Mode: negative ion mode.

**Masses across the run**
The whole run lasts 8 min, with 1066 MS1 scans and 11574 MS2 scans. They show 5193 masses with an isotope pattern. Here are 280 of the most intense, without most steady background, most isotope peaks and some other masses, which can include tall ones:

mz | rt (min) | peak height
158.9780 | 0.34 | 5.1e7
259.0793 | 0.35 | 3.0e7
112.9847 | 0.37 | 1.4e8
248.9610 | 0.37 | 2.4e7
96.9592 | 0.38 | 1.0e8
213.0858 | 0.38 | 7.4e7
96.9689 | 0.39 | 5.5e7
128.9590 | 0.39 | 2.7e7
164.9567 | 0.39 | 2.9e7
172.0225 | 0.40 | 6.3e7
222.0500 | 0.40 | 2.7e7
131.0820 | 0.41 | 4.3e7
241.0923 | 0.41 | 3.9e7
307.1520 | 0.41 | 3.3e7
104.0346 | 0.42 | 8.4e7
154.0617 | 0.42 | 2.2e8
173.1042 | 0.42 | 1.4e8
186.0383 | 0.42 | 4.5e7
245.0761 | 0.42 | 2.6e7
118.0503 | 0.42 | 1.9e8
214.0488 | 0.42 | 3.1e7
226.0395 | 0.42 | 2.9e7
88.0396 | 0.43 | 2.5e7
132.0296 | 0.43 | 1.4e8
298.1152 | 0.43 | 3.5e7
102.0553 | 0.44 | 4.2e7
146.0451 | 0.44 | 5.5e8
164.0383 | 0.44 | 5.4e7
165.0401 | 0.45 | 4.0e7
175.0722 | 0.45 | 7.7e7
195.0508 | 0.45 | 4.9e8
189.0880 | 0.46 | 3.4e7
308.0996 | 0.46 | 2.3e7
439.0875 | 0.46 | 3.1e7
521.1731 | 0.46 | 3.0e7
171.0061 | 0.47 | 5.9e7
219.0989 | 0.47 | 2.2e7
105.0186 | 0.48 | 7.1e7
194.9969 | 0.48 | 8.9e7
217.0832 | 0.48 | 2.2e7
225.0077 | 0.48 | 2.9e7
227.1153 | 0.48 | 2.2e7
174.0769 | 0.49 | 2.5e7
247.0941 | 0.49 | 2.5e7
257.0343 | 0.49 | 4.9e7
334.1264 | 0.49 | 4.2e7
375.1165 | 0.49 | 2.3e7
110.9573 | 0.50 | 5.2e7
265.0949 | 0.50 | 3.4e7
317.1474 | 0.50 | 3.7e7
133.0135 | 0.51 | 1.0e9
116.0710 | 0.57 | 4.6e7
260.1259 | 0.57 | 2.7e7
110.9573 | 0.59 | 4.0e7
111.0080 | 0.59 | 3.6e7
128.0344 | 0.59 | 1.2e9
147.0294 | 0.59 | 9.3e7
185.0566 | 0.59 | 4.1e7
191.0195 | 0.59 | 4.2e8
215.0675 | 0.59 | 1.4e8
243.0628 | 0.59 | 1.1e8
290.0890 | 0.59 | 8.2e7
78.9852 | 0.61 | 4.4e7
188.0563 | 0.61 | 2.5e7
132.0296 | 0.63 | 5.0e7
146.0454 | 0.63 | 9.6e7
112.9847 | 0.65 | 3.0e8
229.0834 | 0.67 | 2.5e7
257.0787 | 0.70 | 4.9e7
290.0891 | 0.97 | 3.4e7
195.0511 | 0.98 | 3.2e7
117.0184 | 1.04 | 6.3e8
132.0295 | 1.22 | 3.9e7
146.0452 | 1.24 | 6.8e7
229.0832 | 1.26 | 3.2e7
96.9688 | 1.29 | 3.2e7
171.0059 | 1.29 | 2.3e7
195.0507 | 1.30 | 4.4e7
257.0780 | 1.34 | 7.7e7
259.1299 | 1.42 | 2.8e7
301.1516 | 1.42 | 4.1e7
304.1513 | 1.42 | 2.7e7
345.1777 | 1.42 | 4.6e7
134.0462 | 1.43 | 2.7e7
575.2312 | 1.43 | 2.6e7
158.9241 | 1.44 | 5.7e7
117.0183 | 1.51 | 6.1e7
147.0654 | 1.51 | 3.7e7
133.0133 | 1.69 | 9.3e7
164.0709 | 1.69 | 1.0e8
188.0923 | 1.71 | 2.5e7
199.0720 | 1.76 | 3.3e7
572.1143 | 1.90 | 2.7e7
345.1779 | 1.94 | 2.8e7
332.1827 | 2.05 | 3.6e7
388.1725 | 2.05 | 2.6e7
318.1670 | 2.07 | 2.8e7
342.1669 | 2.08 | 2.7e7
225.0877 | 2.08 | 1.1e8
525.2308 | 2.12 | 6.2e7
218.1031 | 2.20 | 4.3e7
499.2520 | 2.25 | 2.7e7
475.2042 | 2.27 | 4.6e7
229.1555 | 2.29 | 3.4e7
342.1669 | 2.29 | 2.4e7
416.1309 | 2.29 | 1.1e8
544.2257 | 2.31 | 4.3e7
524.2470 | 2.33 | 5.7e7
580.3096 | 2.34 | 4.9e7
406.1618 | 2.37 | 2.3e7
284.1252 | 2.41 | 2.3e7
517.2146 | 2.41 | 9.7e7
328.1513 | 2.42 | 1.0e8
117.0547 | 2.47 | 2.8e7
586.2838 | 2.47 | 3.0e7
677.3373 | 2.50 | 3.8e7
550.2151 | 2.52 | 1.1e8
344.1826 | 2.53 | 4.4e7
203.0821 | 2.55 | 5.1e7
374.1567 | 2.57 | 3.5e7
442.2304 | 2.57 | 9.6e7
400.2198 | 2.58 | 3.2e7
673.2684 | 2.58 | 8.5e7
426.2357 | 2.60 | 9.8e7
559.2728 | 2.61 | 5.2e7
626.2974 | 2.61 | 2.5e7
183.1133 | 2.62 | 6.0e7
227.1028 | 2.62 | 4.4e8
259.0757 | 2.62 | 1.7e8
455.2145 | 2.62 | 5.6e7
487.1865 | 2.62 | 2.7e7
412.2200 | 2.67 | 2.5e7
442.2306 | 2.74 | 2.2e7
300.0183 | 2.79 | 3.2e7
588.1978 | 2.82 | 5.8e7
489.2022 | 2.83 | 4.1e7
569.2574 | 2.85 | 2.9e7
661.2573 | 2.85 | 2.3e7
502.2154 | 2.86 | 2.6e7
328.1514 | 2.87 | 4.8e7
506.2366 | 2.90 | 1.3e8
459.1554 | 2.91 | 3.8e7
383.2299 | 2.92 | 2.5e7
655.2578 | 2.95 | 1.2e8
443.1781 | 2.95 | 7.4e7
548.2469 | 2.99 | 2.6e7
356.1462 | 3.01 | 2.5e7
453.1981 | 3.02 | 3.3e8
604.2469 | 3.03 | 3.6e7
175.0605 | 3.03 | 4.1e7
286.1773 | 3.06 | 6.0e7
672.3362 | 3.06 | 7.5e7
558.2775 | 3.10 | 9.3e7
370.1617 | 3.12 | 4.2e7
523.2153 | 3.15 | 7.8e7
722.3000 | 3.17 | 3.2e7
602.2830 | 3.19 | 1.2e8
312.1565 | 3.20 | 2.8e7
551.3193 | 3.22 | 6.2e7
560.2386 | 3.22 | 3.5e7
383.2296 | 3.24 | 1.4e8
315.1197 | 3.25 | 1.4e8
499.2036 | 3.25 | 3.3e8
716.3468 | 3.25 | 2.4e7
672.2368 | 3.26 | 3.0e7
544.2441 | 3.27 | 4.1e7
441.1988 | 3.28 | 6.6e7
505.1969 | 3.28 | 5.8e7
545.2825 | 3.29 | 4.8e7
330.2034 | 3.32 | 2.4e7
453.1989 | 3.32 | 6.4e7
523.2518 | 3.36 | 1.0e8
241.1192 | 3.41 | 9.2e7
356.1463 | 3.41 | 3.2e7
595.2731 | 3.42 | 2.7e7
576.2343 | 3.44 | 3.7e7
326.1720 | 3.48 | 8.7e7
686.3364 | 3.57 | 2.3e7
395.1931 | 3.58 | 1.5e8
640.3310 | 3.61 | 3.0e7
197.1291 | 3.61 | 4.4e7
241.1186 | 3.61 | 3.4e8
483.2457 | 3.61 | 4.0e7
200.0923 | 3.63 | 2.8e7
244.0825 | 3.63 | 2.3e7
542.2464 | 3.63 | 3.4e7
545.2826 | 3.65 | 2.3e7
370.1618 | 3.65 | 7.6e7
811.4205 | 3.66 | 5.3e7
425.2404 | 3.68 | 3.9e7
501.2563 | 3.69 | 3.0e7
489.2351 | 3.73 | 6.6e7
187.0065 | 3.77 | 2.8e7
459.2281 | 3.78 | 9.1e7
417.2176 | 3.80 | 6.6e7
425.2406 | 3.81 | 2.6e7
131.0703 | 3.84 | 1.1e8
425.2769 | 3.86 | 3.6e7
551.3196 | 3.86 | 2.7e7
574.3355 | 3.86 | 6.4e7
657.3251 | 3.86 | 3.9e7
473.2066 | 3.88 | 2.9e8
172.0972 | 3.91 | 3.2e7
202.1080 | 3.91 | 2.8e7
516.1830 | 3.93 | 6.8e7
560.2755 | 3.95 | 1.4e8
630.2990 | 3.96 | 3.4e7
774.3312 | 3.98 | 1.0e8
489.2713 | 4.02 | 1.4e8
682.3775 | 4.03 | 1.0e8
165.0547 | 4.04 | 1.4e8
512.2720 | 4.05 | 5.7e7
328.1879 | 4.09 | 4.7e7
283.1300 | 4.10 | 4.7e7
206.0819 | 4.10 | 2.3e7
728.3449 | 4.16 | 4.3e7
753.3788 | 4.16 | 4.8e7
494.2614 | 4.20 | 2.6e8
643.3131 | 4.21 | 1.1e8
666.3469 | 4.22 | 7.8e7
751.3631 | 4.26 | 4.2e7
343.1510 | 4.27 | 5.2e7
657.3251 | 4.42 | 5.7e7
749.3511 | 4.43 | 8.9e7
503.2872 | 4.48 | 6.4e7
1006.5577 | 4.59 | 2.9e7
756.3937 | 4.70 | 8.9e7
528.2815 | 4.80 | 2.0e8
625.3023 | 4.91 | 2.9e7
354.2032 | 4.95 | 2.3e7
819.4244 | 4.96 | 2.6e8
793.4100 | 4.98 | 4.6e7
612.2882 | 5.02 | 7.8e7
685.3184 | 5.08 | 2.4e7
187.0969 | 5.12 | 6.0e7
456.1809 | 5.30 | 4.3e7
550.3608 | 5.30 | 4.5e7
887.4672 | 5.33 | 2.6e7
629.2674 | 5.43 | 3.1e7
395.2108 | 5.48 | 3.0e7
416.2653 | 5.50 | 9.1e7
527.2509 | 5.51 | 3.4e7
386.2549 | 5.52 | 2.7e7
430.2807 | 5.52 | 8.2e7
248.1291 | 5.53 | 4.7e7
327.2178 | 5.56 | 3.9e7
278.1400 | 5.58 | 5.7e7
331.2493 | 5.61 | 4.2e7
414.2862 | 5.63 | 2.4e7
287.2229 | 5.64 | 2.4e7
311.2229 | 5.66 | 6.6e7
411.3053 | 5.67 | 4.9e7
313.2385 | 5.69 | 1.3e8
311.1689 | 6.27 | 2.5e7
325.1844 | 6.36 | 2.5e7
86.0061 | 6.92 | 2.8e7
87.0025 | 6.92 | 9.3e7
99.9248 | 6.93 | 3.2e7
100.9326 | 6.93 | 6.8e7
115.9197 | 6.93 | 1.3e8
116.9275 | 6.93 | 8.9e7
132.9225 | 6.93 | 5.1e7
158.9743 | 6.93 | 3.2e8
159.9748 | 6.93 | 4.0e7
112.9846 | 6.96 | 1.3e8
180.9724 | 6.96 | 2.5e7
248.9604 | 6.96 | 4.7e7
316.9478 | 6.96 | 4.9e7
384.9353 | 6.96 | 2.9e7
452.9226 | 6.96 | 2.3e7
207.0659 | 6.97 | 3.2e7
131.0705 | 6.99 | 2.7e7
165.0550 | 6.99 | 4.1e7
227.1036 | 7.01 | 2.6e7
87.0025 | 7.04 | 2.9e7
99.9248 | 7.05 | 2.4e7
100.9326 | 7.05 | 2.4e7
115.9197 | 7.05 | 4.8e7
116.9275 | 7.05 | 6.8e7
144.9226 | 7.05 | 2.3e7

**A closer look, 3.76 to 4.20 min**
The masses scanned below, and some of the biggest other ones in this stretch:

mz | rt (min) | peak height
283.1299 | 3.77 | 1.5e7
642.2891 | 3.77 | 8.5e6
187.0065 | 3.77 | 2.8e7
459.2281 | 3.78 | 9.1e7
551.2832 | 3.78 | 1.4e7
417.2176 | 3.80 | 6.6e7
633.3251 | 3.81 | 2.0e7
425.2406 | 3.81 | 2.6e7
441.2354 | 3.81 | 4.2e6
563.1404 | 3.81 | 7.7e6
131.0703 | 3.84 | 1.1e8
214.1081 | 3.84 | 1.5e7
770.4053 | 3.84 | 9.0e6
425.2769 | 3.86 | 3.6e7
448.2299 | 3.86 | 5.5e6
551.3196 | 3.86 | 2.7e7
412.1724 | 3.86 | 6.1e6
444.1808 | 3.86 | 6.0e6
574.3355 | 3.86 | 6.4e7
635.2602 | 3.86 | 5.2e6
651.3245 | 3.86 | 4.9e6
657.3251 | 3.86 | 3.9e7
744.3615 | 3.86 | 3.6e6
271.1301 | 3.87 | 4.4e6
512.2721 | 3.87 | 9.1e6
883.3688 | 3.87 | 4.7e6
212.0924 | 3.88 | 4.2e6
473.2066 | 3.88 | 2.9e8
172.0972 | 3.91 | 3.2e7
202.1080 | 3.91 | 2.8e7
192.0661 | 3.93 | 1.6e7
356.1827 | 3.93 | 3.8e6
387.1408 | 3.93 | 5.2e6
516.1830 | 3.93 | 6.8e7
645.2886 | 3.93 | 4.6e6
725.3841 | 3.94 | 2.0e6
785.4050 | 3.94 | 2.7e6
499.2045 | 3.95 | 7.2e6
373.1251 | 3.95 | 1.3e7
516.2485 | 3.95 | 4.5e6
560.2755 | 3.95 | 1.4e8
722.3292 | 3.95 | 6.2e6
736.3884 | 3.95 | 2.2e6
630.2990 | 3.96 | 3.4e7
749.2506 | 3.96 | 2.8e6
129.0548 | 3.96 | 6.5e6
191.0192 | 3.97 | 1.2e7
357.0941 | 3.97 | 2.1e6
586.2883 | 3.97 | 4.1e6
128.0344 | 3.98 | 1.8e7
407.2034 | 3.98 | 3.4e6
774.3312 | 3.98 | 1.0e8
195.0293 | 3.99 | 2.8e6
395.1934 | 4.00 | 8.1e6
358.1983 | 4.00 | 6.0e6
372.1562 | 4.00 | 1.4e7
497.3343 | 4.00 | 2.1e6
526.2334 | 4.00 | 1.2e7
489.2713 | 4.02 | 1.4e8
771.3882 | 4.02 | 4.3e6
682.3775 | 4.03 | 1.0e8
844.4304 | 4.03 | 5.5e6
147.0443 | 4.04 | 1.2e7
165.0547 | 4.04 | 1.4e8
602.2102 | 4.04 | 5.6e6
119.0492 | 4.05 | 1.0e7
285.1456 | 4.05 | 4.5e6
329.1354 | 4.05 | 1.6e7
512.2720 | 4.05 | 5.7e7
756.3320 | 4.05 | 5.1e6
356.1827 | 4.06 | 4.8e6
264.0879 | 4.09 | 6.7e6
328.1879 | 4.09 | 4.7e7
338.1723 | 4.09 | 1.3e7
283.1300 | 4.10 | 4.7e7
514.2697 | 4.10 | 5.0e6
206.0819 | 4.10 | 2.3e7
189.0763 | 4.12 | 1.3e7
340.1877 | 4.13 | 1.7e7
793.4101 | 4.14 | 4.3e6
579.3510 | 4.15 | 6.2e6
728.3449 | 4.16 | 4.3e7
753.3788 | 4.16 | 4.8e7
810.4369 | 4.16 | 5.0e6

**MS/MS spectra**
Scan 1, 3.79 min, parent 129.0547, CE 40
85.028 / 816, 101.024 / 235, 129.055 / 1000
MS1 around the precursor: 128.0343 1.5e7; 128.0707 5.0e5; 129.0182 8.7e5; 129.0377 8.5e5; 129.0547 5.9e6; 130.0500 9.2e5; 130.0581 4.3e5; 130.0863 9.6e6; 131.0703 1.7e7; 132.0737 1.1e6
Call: The ion is C6H9O3-. A better scan would help confirm this. (p = 0.90).
Annotated peaks: m/z 85.028 C4H5O2- loss of C2H4O; m/z 101.024 C4H5O3- loss of C2H4; m/z 129.055 C6H9O3- (precursor)

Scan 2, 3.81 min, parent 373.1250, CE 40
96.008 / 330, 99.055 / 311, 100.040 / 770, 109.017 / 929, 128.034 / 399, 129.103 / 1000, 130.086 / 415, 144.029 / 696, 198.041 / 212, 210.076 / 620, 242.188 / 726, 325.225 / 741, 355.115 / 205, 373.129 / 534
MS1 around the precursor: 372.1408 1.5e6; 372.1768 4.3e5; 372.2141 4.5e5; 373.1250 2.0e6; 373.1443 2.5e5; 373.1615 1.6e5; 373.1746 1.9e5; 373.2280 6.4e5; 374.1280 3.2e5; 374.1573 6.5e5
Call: Ranked ion formulas (unconfirmed): C15H21N2O9-, score 0.70. Under C15H21N2O9-: assigned product ions: 210.076 C10H12NO4-, 144.029 C5H6NO4-, 130.086 C6H12NO2-, 129.103 C6H13N2O-, 128.034 C5H6NO3-, 100.040 C4H6NO2-, 99.055 C4H7N2O-, 96.008 C4H2NO2-. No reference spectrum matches.

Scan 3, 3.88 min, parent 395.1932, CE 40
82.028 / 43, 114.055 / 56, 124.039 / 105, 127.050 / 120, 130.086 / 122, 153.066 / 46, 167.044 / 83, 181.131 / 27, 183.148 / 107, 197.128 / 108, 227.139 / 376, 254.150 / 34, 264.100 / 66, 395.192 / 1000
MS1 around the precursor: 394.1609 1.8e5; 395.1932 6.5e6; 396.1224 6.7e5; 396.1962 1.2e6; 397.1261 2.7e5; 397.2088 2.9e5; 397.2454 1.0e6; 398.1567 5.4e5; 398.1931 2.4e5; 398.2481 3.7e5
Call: The ion is C18H27N4O6-. (p = 1.00). Likely class: Polypeptides.
Annotated peaks: m/z 82.028 C4H4NO-; m/z 114.055 C5H8NO2-; m/z 124.039 C6H6NO2-; m/z 127.050 C5H7N2O2-; m/z 130.086 C6H12NO2-; m/z 153.066 C7H9N2O2-; m/z 167.044 C7H7N2O3-; m/z 183.148 C10H19N2O-; m/z 197.128 C10H17N2O2-; m/z 227.139 C11H19N2O3-; m/z 264.100 C17H14NO2-; m/z 395.192 C18H27N4O6- (precursor)

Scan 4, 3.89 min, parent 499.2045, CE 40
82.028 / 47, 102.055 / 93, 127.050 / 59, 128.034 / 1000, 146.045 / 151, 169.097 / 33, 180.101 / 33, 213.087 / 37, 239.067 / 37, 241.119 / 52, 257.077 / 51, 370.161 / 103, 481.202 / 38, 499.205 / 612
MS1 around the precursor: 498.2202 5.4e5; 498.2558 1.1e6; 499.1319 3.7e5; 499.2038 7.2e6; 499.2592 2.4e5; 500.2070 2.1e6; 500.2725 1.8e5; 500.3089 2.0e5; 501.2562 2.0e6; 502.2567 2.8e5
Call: The ion is C21H31N4O10-. (p = 0.95).
Annotated peaks: m/z 82.028 C4H4NO-; m/z 102.055 C4H8NO2-; m/z 127.050 C5H7N2O2-; m/z 128.034 C5H6NO3-; m/z 146.045 C5H8NO4-; m/z 257.077 C10H13N2O6-; m/z 370.161 C16H24N3O7-; m/z 499.205 C21H31N4O10- (precursor)

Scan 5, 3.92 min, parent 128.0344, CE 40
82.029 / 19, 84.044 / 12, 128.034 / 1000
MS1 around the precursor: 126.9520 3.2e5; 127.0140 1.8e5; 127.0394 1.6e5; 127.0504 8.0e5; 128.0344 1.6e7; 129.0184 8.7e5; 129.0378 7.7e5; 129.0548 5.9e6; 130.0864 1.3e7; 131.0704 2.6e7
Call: The ion is C5H6NO3-. (p = 1.00). Likely class: Carboxylic acids and derivatives. May be an in-source fragment.
Annotated peaks: m/z 82.029 C4H4NO- loss of CH2O2; m/z 84.044 C4H6NO- loss of CO2; m/z 128.034 C5H6NO3- (precursor)

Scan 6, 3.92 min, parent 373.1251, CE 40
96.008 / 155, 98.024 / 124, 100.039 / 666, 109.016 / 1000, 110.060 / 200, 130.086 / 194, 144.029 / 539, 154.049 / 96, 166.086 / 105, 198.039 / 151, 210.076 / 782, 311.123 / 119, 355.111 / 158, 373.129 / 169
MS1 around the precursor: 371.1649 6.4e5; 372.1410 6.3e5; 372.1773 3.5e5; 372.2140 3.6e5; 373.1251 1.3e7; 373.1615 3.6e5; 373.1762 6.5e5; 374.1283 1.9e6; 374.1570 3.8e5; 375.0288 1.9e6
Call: Neutral losses: H2O to 355.111. Ranked ion formulas (unconfirmed): C15H21N2O9-, score 0.76. If right, neutral C15H22N2O9, [M-H]-. Under C15H21N2O9-: fragments: 355.111 C15H19N2O8-, 311.123 C14H19N2O6-, 210.076 C10H12NO4-, 198.039 C8H8NO5-, 166.086 C9H12NO2-, 154.049 C7H8NO3-, 144.029 C5H6NO4-, 130.086 C6H12NO2-, 110.060 C6H8NO-, 100.039 C4H6NO2-, 98.024 C4H4NO2-, 96.008 C4H2NO2-. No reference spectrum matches.

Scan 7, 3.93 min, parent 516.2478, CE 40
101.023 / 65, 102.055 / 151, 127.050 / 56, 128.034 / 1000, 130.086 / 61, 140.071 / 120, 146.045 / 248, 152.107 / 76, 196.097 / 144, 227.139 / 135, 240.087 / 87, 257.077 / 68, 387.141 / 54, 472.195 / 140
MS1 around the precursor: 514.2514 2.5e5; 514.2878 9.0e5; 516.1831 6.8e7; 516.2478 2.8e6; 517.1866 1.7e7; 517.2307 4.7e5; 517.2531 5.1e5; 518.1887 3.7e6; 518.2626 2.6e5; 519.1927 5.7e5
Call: Fragments with one fitting formula: 128.034 C5H6NO3-, 102.055 C4H8NO2-, 101.023 C4H5O3-. No formula scored well. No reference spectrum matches. The spectrum may be mixed.

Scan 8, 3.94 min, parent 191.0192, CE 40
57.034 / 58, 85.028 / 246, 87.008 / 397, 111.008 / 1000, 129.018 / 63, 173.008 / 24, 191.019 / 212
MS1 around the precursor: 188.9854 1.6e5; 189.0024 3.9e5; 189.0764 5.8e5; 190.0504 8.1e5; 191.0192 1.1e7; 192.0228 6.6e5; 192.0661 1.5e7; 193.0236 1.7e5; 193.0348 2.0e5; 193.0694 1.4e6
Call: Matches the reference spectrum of Citric acid. Formula C6H8O7, ion [M-H]-, structure O=C(O)CC(O)(CC(=O)O)C(=O)O. No standard was run, so an isomer is possible. Belongs to Carboxylic acids and derivatives.
Annotated peaks: m/z 57.034 C3H5O-; m/z 85.028 C4H5O2-; m/z 87.008 C3H3O3-; m/z 111.008 C5H3O3- loss of CH4O4; m/z 129.018 C5H5O4- loss of CH2O3; m/z 173.008 C6H5O6- loss of H2O; m/z 191.019 C6H7O7- (precursor)

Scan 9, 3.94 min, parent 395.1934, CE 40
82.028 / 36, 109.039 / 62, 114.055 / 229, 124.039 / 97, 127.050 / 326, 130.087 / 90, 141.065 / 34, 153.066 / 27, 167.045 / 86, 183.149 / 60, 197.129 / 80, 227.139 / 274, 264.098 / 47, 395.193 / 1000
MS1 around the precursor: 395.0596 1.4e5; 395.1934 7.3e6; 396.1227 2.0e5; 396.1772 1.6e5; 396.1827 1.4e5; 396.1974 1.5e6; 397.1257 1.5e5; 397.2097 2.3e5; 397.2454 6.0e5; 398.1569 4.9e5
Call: The ion is C18H27N4O6-. (p = 1.00). Likely class: Polypeptides.
Annotated peaks: m/z 82.028 C4H4NO-; m/z 109.039 C5H5N2O-; m/z 114.055 C5H8NO2-; m/z 124.039 C6H6NO2-; m/z 127.050 C5H7N2O2-; m/z 130.087 C6H12NO2-; m/z 141.065 C6H9N2O2-; m/z 153.066 C7H9N2O2-; m/z 167.045 C7H7N2O3-; m/z 183.149 C10H19N2O-; m/z 197.129 C10H17N2O2-; m/z 227.139 C11H19N2O3-; m/z 395.193 C18H27N4O6- (precursor)

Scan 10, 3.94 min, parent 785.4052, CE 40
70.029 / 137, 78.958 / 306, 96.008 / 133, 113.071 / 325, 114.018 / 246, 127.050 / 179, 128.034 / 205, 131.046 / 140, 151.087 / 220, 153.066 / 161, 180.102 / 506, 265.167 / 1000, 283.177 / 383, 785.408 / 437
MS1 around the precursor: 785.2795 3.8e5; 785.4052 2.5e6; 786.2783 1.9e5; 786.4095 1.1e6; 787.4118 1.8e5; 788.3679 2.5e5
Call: Fragments with one fitting formula: 128.034 C5H6NO3-, 114.018 C4H4NO3-, 113.071 C5H9N2O-, 70.029 C3H4NO-. No formula scored well. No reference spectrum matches.

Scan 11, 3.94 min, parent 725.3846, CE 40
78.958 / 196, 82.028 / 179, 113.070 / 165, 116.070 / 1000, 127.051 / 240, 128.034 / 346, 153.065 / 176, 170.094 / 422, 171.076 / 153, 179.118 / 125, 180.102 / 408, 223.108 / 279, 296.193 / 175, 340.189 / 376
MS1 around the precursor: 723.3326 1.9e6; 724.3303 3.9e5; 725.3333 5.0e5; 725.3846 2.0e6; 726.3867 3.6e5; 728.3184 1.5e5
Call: Fragments with one fitting formula: 116.070 C5H10NO2-. No formula scored well. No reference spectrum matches.

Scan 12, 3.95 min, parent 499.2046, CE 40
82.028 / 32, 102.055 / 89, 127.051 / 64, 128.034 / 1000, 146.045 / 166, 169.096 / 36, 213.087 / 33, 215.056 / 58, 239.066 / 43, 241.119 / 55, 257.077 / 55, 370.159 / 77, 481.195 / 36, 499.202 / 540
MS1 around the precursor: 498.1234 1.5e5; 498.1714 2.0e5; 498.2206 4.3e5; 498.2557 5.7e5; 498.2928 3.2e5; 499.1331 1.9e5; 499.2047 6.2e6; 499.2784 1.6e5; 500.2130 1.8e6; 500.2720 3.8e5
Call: The ion is C21H31N4O10-. (p = 0.95).
Annotated peaks: m/z 102.055 C4H8NO2-; m/z 127.051 C5H7N2O2-; m/z 128.034 C5H6NO3-; m/z 146.045 C5H8NO4-; m/z 239.066 C10H11N2O5-; m/z 241.119 C11H17N2O4-; m/z 370.159 C16H24N3O7-; m/z 499.202 C21H31N4O10- (precursor)

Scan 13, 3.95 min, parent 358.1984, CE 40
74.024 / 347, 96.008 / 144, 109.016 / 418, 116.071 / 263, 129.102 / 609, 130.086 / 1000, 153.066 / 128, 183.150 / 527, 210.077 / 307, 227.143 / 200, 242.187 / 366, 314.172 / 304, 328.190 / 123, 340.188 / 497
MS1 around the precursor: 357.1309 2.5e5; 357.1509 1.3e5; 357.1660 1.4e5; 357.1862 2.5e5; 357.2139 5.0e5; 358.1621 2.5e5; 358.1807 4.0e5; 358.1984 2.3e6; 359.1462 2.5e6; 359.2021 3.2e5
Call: The ion is C16H28N3O6-. (p = 0.99).
Annotated peaks: m/z 74.024 C2H4NO2-; m/z 96.008 C4H2NO2-; m/z 116.071 C5H10NO2-; m/z 129.102 C6H13N2O-; m/z 130.086 C6H12NO2-; m/z 153.066 C7H9N2O2-; m/z 210.077 C10H12NO4-; m/z 314.172 C14H24N3O5- loss of C2H4O

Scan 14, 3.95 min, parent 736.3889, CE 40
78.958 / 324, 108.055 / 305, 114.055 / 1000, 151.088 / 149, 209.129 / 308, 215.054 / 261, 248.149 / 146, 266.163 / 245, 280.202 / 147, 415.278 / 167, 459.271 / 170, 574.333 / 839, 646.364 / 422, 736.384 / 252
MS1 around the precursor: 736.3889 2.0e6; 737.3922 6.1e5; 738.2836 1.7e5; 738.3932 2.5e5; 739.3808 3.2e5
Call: Neutral losses: C6H10O5 to 574.333. Fragments with one fitting formula: 114.055 C5H8NO2-. No formula scored well. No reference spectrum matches.

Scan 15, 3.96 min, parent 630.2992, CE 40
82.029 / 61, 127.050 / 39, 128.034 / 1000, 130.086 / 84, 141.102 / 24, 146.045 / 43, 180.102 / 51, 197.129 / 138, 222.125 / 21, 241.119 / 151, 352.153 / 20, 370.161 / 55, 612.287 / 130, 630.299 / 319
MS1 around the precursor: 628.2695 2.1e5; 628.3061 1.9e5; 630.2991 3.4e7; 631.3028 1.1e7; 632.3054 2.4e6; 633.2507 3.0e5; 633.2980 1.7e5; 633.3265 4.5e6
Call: Ion C27H44N5O12-, likely [M-H]- of C27H45N5O12; structure open. (p = 0.97).
Annotated peaks: m/z 82.029 C4H4NO-; m/z 128.034 C5H6NO3-; m/z 130.086 C6H12NO2-; m/z 180.102 C10H14NO2-; m/z 197.129 C10H17N2O2-; m/z 241.119 C11H17N2O4-; m/z 370.161 C16H24N3O7-; m/z 612.287 C27H42N5O11- loss of H2O; m/z 630.299 C27H44N5O12- (precursor)

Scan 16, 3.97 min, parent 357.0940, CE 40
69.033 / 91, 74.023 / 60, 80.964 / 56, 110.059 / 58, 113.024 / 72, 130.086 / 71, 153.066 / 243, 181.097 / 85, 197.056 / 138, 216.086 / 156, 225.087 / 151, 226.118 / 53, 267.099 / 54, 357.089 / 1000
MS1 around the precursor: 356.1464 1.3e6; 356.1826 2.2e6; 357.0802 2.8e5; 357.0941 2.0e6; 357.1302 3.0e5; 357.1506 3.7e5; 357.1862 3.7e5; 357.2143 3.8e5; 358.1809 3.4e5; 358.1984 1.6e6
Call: Fragments with one fitting formula: 113.024 C5H5O3-, 74.023 C2H4NO2-. Commonly read as 113.024 (hexuronic acid or hexose fragment), 74.023 (glycinate), though other structures fit. Ranked ion formulas (unconfirmed): C15H21N2O4S2-, score 0.18. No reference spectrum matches.

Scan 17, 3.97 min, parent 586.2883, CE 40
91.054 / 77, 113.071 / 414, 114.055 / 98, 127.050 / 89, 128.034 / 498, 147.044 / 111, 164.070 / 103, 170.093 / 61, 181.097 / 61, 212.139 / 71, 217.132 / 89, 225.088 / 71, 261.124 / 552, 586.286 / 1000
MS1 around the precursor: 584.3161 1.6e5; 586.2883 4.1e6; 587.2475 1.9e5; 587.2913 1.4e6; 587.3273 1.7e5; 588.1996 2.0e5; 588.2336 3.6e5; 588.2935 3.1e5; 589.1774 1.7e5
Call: Fragments with one fitting formula: 128.034 C5H6NO3-, 113.071 C5H9N2O-. No formula scored well. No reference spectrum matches.

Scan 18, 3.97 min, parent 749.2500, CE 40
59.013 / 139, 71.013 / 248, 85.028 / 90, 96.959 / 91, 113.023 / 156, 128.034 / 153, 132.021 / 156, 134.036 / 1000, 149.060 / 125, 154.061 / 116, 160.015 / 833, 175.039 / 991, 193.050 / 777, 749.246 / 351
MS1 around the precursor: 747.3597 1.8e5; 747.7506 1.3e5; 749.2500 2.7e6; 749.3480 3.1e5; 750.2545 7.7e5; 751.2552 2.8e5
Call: Ion formula probably C32H45O20-. (p = 0.51).
Annotated peaks: m/z 59.013 C2H3O2-; m/z 71.013 C3H3O2-; m/z 85.028 C4H5O2-; m/z 113.023 C5H5O3-; m/z 149.060 C9H9O2-; m/z 175.039 C10H7O3-; m/z 193.050 C10H9O4-; m/z 749.246 C32H45O20- (precursor)

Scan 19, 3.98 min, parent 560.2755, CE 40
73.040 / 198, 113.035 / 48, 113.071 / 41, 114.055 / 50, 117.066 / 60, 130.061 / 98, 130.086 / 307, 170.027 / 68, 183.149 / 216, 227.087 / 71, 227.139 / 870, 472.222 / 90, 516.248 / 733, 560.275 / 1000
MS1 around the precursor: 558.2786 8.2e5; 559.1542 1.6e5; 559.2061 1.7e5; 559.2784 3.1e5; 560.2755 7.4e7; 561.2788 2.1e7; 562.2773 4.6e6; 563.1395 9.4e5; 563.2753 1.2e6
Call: Ion formula probably C24H42N5O8S-. (p = 0.73).
Annotated peaks: m/z 73.040 C2H5N2O-; m/z 113.035 C4H5N2O2-; m/z 113.071 C5H9N2O-; m/z 114.055 C5H8NO2-; m/z 117.066 C4H9N2O2-; m/z 130.061 C4H8N3O2-; m/z 130.086 C6H12NO2-; m/z 170.027 C7H8NO2S-; m/z 183.149 C10H19N2O-; m/z 227.139 C11H19N2O3-; m/z 472.222 C20H34N5O6S- loss of C4H8O2; m/z 516.248 C22H38N5O7S- loss of C2H4O; m/z 560.275 C24H42N5O8S- (precursor)

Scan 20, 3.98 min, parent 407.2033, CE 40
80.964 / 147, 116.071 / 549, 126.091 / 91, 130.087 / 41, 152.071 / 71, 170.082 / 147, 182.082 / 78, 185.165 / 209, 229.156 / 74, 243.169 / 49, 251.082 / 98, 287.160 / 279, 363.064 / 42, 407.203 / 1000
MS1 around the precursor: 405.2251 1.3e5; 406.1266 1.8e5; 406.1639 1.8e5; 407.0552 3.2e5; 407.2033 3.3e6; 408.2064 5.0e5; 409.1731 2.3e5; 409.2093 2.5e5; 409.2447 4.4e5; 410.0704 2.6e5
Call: Ranked ion formulas (unconfirmed): C17H31N2O9-, score 0.62. Under C17H31N2O9-: peaks explained: 287.160 C13H23N2O5-, 243.169 C12H23N2O3-, 229.156 C11H21N2O3-, 185.165 C10H21N2O-, 182.082 C9H12NO3-, 170.082 C8H12NO3-, 152.071 C8H10NO2-, 130.087 C6H12NO2-, 126.091 C7H12NO-, 116.071 C5H10NO2-. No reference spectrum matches.

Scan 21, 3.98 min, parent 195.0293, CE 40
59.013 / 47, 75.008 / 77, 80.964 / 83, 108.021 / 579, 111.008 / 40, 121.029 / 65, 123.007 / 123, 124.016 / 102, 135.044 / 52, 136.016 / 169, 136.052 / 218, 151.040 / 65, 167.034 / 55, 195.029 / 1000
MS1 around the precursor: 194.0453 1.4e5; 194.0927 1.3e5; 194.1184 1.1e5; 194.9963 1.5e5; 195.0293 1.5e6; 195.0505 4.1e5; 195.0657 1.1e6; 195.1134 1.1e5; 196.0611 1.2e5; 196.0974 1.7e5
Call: Ion C9H7O5-, likely [M-H]- of C9H8O5; structure open. (p = 0.94). Likely class: Benzene and substituted derivatives.
Annotated peaks: m/z 59.013 C2H3O2-; m/z 75.008 C2H3O3-; m/z 111.008 C5H3O3- loss of C4H4O2; m/z 121.029 C7H5O2- loss of C2H2O3; m/z 151.040 C8H7O3- loss of CO2; m/z 167.034 C8H7O4- loss of CO; m/z 195.029 C9H7O5- (precursor)
Candidates for C9H8O5 [M-H]-, with the chance of each: 0.15 methyl 2-(3,4-dihydroxyphenyl)-2-oxoacetate, COC(=O)C(=O)c1ccc(O)c(O)c1 (in silico); 0.85 not listed

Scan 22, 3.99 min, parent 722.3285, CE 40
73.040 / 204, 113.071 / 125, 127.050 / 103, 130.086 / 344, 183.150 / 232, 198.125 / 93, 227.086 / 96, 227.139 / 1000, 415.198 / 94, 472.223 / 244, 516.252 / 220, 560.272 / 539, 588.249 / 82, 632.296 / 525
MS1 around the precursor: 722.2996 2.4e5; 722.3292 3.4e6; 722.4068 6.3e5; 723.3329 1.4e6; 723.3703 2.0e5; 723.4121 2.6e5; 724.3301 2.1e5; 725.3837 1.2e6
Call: Neutral losses: C6H10O5 to 560.272. Fragments with one fitting formula: 113.071 C5H9N2O-, 73.040 C2H5N2O-. No formula scored well. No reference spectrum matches.

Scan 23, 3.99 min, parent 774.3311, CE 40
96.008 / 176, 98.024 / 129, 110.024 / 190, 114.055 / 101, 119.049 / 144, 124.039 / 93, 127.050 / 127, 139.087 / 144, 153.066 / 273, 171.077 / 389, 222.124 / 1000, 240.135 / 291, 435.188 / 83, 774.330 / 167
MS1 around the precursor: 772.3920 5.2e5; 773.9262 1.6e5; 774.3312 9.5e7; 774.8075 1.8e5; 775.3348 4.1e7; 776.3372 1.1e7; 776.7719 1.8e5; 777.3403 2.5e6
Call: Ion formula probably C35H48N7O13-. (p = 0.77).
Annotated peaks: m/z 96.008 C4H2NO2-; m/z 98.024 C4H4NO2-; m/z 110.024 C5H4NO2-; m/z 114.055 C5H8NO2-; m/z 119.049 C8H7O-; m/z 124.039 C6H6NO2-; m/z 127.050 C5H7N2O2-; m/z 139.087 C7H11N2O-; m/z 153.066 C7H9N2O2-; m/z 171.077 C7H11N2O3-; m/z 774.330 C35H48N7O13- (precursor)

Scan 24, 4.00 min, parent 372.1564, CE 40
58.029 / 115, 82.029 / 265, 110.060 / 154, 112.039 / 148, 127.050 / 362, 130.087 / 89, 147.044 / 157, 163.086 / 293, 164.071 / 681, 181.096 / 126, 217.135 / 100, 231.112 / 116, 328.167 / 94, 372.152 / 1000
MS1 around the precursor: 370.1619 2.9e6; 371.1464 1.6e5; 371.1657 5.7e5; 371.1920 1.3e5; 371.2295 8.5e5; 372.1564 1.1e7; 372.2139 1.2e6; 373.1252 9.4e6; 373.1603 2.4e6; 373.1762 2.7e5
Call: Ion C19H22N3O5-, likely [M-H]- of C19H23N3O5; structure open. (p = 0.98).
Annotated peaks: m/z 58.029 C2H4NO-; m/z 82.029 C4H4NO-; m/z 110.060 C6H8NO-; m/z 112.039 C5H6NO2-; m/z 127.050 C5H7N2O2-; m/z 130.087 C6H12NO2-; m/z 147.044 C9H7O2-; m/z 163.086 C9H11N2O-; m/z 164.071 C9H10NO2-; m/z 181.096 C9H13N2O2-; m/z 231.112 C13H15N2O2-; m/z 372.152 C19H22N3O5- (precursor)
Candidates for C19H23N3O5 [M-H]-, with the chance of each: 0.21 O=C1CCC(C(=O)N2CCCC2C(=O)NC(Cc2ccccc2)C(=O)O)N1 (in silico); 0.79 not listed

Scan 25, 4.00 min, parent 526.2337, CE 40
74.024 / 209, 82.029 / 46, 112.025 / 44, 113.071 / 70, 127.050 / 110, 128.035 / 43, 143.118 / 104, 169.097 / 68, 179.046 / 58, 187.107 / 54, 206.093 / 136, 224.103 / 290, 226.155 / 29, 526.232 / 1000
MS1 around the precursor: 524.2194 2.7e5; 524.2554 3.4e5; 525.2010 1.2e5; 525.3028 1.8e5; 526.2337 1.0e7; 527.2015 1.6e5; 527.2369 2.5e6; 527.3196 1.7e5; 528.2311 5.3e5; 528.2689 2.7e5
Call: Fragments with one fitting formula: 128.035 C5H6NO3-, 113.071 C5H9N2O-, 74.024 C2H4NO2-. Commonly read as 74.024 (glycinate), though other structures fit. No formula scored well. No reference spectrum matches.

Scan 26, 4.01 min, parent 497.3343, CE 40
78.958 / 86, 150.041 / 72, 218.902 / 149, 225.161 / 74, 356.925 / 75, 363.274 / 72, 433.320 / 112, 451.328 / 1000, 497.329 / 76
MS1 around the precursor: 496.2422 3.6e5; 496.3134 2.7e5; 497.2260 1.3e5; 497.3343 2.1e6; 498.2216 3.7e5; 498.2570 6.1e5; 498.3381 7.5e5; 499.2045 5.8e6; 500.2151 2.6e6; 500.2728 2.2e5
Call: The ion is C25H45N4O6-. (p = 0.96).
Annotated peaks: m/z 225.161 C12H21N2O2-; m/z 451.328 C24H43N4O4- loss of CH2O2; m/z 497.329 C25H45N4O6- (precursor)

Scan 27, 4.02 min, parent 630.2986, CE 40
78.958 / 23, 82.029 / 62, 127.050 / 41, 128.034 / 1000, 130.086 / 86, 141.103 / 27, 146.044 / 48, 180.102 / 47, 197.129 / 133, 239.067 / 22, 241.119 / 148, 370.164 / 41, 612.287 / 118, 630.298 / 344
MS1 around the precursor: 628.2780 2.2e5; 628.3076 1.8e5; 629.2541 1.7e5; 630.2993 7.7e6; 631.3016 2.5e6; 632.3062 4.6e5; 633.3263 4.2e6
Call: Ion C27H44N5O12-, likely [M-H]- of C27H45N5O12; structure open. (p = 0.97).
Annotated peaks: m/z 82.029 C4H4NO-; m/z 127.050 C5H7N2O2-; m/z 128.034 C5H6NO3-; m/z 130.086 C6H12NO2-; m/z 146.044 C5H8NO4-; m/z 180.102 C10H14NO2-; m/z 197.129 C10H17N2O2-; m/z 241.119 C11H17N2O4-; m/z 612.287 C27H42N5O11- loss of H2O; m/z 630.298 C27H44N5O12- (precursor)

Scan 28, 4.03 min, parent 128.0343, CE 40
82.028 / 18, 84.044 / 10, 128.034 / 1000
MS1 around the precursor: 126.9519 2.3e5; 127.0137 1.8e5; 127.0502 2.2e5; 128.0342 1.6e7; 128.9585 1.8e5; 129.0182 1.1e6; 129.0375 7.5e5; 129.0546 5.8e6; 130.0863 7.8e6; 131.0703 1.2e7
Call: The ion is C5H6NO3-. (p = 1.00). Likely class: Carboxylic acids and derivatives. May be an in-source fragment.
Annotated peaks: m/z 82.028 C4H4NO- loss of CH2O2; m/z 84.044 C4H6NO- loss of CO2; m/z 128.034 C5H6NO3- (precursor)

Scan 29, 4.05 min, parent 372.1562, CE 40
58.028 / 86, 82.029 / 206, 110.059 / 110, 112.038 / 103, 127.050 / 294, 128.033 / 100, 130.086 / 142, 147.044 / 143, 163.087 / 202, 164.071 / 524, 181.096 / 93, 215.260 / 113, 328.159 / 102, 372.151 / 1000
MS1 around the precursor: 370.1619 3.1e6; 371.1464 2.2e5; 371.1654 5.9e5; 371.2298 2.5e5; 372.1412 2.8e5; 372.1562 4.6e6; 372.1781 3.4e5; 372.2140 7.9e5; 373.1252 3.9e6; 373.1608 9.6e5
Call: Ion C19H22N3O5-, likely [M-H]- of C19H23N3O5; structure open. (p = 0.97).
Annotated peaks: m/z 58.028 C2H4NO-; m/z 82.029 C4H4NO-; m/z 110.059 C6H8NO-; m/z 127.050 C5H7N2O2-; m/z 128.033 C5H6NO3-; m/z 130.086 C6H12NO2-; m/z 147.044 C9H7O2-; m/z 163.087 C9H11N2O-; m/z 164.071 C9H10NO2-; m/z 181.096 C9H13N2O2-; m/z 372.151 C19H22N3O5- (precursor)
Candidates for C19H23N3O5 [M-H]-, with the chance of each: 0.21 O=C1CCC(C(=O)N2CCCC2C(=O)NC(Cc2ccccc2)C(=O)O)N1 (in silico); 0.79 not listed

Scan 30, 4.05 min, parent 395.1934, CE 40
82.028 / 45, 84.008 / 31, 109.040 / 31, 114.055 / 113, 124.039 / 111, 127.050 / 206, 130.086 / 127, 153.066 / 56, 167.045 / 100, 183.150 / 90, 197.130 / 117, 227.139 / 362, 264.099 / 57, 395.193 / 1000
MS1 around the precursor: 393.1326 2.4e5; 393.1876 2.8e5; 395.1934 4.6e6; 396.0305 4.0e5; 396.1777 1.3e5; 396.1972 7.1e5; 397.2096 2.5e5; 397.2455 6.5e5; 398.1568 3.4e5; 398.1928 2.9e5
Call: The ion is C18H27N4O6-. (p = 1.00). Likely class: Polypeptides.
Annotated peaks: m/z 82.028 C4H4NO-; m/z 84.008 C3H2NO2-; m/z 109.040 C5H5N2O-; m/z 114.055 C5H8NO2-; m/z 124.039 C6H6NO2-; m/z 127.050 C5H7N2O2-; m/z 130.086 C6H12NO2-; m/z 153.066 C7H9N2O2-; m/z 167.045 C7H7N2O3-; m/z 227.139 C11H19N2O3-; m/z 395.193 C18H27N4O6- (precursor)

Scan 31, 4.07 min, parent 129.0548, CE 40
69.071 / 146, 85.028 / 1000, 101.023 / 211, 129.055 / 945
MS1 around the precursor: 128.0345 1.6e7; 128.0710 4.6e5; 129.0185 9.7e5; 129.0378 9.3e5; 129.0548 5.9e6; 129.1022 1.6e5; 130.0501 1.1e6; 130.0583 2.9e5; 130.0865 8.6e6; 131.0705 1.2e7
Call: The ion is C6H9O3-. (p = 0.96).
Annotated peaks: m/z 85.028 C4H5O2- loss of C2H4O; m/z 101.023 C4H5O3- loss of C2H4; m/z 129.055 C6H9O3- (precursor)

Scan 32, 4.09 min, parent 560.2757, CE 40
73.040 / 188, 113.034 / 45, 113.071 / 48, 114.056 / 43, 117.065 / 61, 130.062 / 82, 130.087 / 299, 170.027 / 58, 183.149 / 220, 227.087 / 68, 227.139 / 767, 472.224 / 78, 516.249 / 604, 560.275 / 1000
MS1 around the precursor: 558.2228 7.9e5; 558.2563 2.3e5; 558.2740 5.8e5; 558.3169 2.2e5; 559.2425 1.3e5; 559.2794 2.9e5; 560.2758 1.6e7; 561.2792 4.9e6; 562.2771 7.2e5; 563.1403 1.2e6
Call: Ion formula probably C24H42N5O8S-. (p = 0.73).
Annotated peaks: m/z 73.040 C2H5N2O-; m/z 113.034 C4H5N2O2-; m/z 113.071 C5H9N2O-; m/z 114.056 C5H8NO2-; m/z 117.065 C4H9N2O2-; m/z 130.062 C4H8N3O2-; m/z 130.087 C6H12NO2-; m/z 170.027 C7H8NO2S-; m/z 183.149 C10H19N2O-; m/z 227.139 C11H19N2O3-; m/z 516.249 C22H38N5O7S- loss of C2H4O; m/z 560.275 C24H42N5O8S- (precursor)

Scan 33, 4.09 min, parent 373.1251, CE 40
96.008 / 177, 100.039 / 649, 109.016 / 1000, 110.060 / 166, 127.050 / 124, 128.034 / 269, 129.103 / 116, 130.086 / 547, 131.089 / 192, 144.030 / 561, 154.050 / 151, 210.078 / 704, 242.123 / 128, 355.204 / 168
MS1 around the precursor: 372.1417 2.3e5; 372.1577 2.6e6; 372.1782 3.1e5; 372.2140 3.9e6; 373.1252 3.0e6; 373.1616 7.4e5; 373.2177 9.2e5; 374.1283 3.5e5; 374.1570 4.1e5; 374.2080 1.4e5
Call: Ranked ion formulas (unconfirmed): C15H21N2O9-, score 0.53. If right, neutral C15H22N2O9, [M-H]-. Under C15H21N2O9-: assigned ions: 154.050 C7H8NO3-, 144.030 C5H6NO4-, 130.086 C6H12NO2-, 129.103 C6H13N2O-, 128.034 C5H6NO3-, 127.050 C5H7N2O2-, 110.060 C6H8NO-, 100.039 C4H6NO2-, 96.008 C4H2NO2-. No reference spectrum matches.

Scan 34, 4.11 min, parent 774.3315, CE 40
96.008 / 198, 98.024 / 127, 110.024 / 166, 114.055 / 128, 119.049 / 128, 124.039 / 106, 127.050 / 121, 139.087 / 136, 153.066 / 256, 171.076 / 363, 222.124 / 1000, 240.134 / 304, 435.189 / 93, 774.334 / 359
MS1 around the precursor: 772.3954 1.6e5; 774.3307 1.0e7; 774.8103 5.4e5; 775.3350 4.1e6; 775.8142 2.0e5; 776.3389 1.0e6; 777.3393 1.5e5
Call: Ion formula probably C35H48N7O13-. (p = 0.77).
Annotated peaks: m/z 96.008 C4H2NO2-; m/z 98.024 C4H4NO2-; m/z 110.024 C5H4NO2-; m/z 114.055 C5H8NO2-; m/z 119.049 C8H7O-; m/z 124.039 C6H6NO2-; m/z 127.050 C5H7N2O2-; m/z 139.087 C7H11N2O-; m/z 153.066 C7H9N2O2-; m/z 171.076 C7H11N2O3-; m/z 222.124 C11H16N3O2-; m/z 240.134 C11H18N3O3-; m/z 774.334 C35H48N7O13- (precursor)

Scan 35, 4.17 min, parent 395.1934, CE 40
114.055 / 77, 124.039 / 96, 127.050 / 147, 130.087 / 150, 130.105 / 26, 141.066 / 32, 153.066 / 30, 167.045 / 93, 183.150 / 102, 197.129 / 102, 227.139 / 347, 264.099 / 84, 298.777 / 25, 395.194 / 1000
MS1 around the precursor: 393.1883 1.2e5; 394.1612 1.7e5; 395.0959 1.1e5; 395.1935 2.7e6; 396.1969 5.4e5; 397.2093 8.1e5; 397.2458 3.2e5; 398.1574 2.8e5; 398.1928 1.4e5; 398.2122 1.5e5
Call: Ion C18H27N4O6-, likely [M-H]- of C18H28N4O6; structure open. (p = 0.99). Likely class: Polypeptides.
Annotated peaks: m/z 114.055 C5H8NO2-; m/z 124.039 C6H6NO2-; m/z 127.050 C5H7N2O2-; m/z 130.087 C6H12NO2-; m/z 141.066 C6H9N2O2-; m/z 153.066 C7H9N2O2-; m/z 167.045 C7H7N2O3-; m/z 197.129 C10H17N2O2-; m/z 227.139 C11H19N2O3-; m/z 395.194 C18H27N4O6- (precursor)
Candidates for C18H28N4O6 [M-H]-, with the chance of each: 0.09 CCC(C)C(NC(=O)C1CCCN1C(=O)CNC(=O)C1CCC(=O)N1)C(=O)O (in silico); 0.07 CC(C)CC(NC(=O)C1CCCN1C(=O)CNC(=O)C1CCC(=O)N1)C(=O)O (in silico); 0.84 not listed

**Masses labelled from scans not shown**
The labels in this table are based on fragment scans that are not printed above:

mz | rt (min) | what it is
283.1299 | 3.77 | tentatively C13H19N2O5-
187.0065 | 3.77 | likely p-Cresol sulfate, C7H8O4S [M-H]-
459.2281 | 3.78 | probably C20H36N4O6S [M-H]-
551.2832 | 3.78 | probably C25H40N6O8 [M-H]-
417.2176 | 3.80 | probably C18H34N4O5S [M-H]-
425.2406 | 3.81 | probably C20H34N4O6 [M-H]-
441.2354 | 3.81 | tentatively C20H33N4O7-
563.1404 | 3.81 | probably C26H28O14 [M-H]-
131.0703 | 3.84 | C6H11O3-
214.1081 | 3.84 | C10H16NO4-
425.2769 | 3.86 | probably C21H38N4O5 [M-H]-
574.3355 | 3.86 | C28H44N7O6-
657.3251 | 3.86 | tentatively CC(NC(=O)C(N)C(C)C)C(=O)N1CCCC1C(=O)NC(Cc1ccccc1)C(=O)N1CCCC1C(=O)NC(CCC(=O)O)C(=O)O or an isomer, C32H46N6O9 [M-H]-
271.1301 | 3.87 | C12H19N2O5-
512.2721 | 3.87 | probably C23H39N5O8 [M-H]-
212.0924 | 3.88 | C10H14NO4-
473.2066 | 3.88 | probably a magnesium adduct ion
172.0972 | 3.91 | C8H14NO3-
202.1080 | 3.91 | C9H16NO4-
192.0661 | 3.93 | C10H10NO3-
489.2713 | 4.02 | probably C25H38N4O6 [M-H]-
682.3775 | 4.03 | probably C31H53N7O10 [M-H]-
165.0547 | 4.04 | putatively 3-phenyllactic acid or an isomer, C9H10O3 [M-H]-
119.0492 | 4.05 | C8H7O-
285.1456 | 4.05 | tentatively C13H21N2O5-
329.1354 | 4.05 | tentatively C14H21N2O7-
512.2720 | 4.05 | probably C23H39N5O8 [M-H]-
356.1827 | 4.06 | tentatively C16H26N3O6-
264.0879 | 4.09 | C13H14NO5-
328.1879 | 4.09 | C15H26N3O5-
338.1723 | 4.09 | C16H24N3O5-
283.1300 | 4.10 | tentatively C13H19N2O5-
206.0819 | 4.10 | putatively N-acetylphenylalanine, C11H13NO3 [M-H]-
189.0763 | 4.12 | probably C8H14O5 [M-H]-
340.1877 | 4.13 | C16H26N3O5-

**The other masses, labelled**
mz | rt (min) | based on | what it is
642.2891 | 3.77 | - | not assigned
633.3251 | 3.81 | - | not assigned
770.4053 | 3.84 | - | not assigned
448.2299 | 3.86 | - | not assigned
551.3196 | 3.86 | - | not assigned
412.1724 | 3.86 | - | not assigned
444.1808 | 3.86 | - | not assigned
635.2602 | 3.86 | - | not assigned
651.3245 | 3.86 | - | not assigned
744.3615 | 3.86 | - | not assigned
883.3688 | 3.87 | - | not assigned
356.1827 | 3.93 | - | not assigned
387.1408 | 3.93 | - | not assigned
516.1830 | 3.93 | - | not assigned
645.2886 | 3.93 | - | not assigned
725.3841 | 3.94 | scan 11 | not assigned
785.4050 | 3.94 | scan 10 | not assigned
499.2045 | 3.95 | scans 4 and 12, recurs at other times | C21H31N4O10- (perhaps background, or a peak's tail)
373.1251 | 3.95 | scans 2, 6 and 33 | not assigned
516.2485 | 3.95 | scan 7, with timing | probably an in-source fragment of the molecule that gives 560.2755 (tentatively C24H42N5O8S-)
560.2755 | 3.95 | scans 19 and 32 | tentatively C24H42N5O8S-
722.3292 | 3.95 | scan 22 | not assigned
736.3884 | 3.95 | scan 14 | not assigned
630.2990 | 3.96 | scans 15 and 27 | probably C27H45N5O12 [M-H]-
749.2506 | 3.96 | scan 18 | tentatively C32H45O20-
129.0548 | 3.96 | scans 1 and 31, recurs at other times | probably C6H9O3- (perhaps background, or a peak's tail)
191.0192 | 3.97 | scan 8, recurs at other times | putatively Citric acid, C6H8O7 [M-H]- (perhaps background, or a peak's tail)
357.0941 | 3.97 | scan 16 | not assigned
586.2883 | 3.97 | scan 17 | not assigned
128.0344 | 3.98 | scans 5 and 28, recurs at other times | C5H6NO3- (perhaps background, or a peak's tail)
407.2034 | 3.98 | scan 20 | not assigned
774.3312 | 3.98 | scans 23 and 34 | tentatively C35H48N7O13-
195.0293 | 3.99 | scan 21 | probably C9H8O5 [M-H]-
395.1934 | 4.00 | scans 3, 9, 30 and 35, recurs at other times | probably C18H28N4O6 [M-H]- (perhaps background, or a peak's tail)
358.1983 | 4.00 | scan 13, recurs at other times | C16H28N3O6- (perhaps background, or a peak's tail)
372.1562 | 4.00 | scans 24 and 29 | probably C19H23N3O5 [M-H]-
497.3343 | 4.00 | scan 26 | C25H45N4O6-
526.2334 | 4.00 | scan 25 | not assigned
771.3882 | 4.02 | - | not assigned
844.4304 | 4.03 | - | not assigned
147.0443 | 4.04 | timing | probably [M-H-H2O]- of the molecule that gives 165.0547 (putatively 3-phenyllactic acid or an isomer)
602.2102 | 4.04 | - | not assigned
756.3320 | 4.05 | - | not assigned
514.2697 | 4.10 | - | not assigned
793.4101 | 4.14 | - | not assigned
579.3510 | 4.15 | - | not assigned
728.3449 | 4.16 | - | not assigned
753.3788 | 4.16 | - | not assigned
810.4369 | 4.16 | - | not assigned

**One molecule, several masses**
- At 4.04 min, 2 masses probably come from one molecule, putatively 3-phenyllactic acid or an isomer (C9H10O3): 165.0547 [M-H]- and 147.0443 [M-H-H2O]-.